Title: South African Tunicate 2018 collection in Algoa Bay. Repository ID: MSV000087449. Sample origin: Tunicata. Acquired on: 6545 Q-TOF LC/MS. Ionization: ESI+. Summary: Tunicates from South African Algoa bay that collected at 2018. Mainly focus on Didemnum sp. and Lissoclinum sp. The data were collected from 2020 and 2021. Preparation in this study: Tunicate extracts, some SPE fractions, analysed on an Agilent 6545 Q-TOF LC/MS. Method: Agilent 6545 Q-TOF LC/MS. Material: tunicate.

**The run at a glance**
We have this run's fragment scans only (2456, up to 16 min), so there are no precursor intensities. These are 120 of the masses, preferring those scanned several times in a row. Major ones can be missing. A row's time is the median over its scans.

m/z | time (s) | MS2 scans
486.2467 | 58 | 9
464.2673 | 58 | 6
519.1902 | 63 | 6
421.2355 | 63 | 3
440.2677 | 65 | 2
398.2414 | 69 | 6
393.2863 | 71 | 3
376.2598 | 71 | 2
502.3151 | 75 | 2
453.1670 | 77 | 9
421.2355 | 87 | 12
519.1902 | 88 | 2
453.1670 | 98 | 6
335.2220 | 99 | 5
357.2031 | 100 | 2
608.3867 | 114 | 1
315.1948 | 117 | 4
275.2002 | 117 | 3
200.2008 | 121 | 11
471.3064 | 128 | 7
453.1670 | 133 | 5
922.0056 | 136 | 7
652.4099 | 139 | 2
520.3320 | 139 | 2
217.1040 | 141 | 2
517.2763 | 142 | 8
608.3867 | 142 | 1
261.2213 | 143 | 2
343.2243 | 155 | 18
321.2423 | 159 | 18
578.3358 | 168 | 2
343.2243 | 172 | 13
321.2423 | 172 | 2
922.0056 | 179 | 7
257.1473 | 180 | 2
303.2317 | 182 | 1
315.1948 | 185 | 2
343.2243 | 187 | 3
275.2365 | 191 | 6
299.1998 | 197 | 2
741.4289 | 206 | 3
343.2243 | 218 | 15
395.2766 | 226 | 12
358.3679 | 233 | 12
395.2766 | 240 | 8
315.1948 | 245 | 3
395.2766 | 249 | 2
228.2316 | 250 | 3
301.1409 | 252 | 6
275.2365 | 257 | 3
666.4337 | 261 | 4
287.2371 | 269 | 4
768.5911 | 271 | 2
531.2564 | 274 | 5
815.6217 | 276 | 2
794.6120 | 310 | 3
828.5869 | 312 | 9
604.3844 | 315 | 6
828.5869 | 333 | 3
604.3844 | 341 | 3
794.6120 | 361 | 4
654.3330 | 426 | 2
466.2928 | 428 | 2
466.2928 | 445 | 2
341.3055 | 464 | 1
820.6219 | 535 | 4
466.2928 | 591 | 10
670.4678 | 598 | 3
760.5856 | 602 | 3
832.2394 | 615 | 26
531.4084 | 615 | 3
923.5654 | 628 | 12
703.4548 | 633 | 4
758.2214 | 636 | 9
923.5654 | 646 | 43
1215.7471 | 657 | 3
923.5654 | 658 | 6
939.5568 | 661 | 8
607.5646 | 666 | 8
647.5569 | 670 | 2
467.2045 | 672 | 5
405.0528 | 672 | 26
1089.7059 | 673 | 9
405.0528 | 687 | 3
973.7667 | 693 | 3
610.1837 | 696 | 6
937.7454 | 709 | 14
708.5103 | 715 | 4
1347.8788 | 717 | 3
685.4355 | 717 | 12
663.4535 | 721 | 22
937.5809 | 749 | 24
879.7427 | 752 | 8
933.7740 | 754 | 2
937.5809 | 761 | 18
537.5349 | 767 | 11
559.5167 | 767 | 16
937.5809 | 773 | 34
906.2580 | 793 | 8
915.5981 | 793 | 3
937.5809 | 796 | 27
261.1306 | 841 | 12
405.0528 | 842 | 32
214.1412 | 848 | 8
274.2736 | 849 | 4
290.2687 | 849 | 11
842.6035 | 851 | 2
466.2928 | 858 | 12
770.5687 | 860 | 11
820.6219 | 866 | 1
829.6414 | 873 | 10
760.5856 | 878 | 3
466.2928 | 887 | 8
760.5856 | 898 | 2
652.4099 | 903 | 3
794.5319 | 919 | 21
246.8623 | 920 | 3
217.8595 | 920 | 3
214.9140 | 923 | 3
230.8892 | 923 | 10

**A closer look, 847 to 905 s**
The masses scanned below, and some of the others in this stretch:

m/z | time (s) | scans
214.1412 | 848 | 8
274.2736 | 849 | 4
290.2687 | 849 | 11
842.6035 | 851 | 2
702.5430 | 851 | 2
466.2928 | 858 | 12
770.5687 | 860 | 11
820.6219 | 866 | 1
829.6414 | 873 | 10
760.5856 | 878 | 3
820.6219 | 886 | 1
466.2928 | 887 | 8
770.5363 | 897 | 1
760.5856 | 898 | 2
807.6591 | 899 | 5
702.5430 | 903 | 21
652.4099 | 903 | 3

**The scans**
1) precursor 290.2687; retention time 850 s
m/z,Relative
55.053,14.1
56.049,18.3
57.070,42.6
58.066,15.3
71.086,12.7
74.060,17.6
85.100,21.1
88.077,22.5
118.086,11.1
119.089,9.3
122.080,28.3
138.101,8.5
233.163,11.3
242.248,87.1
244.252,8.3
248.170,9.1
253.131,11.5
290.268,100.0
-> The ion is C16H36NO3+.

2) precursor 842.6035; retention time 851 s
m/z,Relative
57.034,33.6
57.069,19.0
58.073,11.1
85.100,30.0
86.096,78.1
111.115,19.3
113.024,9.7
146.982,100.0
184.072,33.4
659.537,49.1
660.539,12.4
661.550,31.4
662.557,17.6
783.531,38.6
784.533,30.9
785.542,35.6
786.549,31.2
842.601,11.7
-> Ion C48H86NNaO7P+, likely [M+Na]+ of C48H86NO7P; structure open.

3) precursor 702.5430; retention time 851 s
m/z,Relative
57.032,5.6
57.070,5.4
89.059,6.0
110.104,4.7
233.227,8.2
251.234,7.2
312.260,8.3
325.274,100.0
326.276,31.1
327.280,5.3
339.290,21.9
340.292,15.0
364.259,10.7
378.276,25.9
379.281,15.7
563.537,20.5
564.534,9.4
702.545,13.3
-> The ion is C39H77NO7P+. Likely class: Glycerophospholipids.

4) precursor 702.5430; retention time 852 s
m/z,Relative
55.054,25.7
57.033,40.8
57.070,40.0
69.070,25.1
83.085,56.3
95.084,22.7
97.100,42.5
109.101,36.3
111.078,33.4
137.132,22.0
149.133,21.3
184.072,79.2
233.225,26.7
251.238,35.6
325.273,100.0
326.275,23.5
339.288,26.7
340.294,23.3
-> Best ion formula, uncertain: C39H77NO7P+. Likely class: Glycerophospholipids.

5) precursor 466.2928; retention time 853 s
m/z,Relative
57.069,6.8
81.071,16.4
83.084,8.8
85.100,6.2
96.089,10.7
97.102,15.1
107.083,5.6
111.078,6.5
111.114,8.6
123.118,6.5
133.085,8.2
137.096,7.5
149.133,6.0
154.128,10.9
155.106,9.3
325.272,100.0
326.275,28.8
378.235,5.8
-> lysophosphatidylethanolamine; LPE 17:1; C22H44NO7P; [M+H]+.

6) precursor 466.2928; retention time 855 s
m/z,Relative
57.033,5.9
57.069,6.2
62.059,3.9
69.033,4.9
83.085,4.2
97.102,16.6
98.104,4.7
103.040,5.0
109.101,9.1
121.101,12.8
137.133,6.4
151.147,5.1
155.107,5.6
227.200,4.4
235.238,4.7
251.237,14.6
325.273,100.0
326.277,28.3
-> LPE 17:1, C22H44NO7P, [M+H]+; lysophosphatidylethanolamine by its class-specific fragments. The chain is known only by its carbons and double bonds.

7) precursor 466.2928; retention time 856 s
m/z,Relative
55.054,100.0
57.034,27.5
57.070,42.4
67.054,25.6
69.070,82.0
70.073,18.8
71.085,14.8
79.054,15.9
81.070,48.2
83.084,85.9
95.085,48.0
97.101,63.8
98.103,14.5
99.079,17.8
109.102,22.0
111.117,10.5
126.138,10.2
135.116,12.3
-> The ion is C22H45NO7P+. Likely class: Glycerophospholipids.

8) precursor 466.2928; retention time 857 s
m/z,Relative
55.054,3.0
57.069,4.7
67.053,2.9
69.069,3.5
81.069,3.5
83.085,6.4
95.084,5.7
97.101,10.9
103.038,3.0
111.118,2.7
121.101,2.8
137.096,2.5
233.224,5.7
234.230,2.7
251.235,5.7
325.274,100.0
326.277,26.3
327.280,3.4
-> [M+H]+ of LPE 17:1, C22H44NO7P (rule-based lipid annotation).

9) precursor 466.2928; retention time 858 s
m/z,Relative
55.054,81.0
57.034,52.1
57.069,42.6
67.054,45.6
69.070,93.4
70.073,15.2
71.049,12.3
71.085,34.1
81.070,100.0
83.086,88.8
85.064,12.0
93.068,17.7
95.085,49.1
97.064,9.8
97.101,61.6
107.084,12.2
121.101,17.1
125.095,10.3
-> The ion is C22H45NO7P+.

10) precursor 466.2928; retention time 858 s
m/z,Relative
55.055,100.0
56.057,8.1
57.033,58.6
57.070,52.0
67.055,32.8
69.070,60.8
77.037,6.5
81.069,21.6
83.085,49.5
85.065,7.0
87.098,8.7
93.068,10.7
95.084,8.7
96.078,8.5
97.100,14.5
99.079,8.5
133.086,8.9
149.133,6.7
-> The ion is C22H45NO7P+. Likely class: Glycerophospholipids.

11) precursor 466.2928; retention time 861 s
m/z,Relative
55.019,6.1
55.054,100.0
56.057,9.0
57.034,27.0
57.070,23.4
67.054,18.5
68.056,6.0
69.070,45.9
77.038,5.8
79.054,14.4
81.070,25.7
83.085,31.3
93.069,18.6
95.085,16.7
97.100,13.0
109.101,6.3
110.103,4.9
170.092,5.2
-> The ion is C22H45NO7P+.

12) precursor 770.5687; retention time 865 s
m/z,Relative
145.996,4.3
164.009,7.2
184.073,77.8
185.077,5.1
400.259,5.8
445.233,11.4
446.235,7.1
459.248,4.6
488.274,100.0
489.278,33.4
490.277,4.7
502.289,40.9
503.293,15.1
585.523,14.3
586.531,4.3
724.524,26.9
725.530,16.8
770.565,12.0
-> Best ion formula, uncertain: C43H81NO8P+. A better scan would help confirm this.

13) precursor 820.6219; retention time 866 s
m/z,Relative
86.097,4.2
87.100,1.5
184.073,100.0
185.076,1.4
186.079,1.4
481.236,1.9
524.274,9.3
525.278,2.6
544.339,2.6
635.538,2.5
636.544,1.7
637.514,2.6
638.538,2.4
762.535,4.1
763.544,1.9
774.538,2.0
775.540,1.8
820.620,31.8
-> Lipid: PC O-40:6 (C48H86NO7P, [M+H]+). Only the total of carbons and double bonds is known.

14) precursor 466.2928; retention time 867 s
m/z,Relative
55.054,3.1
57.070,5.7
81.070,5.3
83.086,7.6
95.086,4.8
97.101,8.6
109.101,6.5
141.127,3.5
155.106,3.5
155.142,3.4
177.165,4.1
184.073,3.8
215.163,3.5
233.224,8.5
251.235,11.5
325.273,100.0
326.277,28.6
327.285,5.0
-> Lipid: LPE 17:1 (C22H44NO7P, [M+H]+). Double-bond position and branching are not determined.

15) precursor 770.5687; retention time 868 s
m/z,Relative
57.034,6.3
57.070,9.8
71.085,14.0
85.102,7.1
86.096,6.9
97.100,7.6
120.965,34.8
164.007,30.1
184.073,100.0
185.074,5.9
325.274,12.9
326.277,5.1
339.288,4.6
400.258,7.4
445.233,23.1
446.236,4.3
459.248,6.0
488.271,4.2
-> Best ion formula, uncertain: C43H81NO8P+.

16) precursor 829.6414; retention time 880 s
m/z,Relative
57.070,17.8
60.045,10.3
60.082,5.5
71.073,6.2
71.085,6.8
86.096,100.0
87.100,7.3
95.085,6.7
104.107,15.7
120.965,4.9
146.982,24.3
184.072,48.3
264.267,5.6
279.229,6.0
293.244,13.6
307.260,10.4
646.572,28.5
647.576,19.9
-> Ion C44H91N2NaO8P+, likely [M+Na]+ of C44H91N2O8P; structure open. A better scan would help confirm this.

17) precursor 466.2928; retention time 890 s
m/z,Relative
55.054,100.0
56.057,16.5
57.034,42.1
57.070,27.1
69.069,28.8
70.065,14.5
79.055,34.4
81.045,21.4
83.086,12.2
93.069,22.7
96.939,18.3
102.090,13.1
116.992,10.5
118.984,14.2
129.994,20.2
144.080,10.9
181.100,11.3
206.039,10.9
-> A weak lead: LPE 17:1, C22H44NO7P, [M+H]+.

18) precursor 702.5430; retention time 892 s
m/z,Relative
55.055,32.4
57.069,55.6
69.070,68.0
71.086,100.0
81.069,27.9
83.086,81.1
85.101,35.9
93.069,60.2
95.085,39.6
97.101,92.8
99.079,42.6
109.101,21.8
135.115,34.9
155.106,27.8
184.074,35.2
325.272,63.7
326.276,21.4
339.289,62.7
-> Likely the lipid PE O-34:2 (C39H76NO7P, [M+H]+).

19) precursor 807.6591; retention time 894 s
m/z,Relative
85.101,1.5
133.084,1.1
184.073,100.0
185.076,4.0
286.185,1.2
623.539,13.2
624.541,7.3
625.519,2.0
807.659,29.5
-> Likely the lipid PC 36:0 (C44H88NO8P, [M+NH4]+).

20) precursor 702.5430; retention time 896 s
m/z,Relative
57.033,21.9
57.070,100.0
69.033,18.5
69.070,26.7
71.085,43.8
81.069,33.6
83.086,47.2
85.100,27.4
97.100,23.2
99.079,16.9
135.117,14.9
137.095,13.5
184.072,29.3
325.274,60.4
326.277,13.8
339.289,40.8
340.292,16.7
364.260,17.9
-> Best ion formula, uncertain: C39H77NO7P+. Likely class: Glycerophospholipids.

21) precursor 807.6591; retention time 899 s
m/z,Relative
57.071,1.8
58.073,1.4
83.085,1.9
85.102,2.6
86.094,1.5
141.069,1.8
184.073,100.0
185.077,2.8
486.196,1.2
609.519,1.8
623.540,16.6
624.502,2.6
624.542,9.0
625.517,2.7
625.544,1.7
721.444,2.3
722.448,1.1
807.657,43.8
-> Likely the lipid PC 36:0 (C44H88NO8P, [M+NH4]+).

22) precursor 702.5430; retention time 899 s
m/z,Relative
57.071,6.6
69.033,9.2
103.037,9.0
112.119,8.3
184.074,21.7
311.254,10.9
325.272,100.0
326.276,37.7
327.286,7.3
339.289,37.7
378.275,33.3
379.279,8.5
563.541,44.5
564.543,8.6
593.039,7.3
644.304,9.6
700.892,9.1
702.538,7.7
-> The ion is C39H77NO7P+. A better scan would help confirm this.

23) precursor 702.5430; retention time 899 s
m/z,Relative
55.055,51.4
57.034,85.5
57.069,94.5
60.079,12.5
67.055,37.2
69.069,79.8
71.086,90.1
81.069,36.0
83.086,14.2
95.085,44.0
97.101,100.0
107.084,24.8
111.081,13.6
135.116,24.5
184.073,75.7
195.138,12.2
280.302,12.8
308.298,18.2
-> Best ion formula, uncertain: C39H77NO7P+.

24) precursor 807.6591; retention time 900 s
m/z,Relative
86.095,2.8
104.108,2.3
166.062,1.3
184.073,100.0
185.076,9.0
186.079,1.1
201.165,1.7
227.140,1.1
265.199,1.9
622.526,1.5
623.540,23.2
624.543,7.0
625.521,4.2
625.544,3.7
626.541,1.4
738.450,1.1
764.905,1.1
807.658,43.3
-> Likely the lipid PC 36:0 (C44H88NO8P, [M+NH4]+).

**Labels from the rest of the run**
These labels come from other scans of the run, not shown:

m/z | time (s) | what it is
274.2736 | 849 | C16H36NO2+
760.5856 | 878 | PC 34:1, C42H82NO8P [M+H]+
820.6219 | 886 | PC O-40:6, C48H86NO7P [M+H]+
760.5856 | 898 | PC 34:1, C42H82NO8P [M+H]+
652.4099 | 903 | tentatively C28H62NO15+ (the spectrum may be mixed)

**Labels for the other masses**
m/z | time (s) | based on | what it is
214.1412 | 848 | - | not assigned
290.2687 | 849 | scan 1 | C16H36NO3+
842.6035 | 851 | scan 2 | probably C48H86NO7P [M+Na]+
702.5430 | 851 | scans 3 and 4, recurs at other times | C39H77NO7P+ (perhaps background, or a peak's tail)
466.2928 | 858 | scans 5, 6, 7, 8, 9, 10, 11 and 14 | LPE 17:1, C22H44NO7P [M+H]+
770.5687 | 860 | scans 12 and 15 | tentatively C43H81NO8P+
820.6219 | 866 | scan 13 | PC O-40:6, C48H86NO7P [M+H]+
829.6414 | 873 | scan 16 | probably C44H91N2O8P [M+Na]+
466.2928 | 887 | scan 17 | tentatively LPE 17:1, C22H44NO7P [M+H]+, often an added standard
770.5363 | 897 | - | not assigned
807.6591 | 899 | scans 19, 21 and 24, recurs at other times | likely PC 36:0, C44H88NO8P [M+NH4]+ (perhaps background, or a peak's tail)
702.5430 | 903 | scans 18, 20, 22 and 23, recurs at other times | likely PE O-34:2, C39H76NO7P [M+H]+ (perhaps background, or a peak's tail)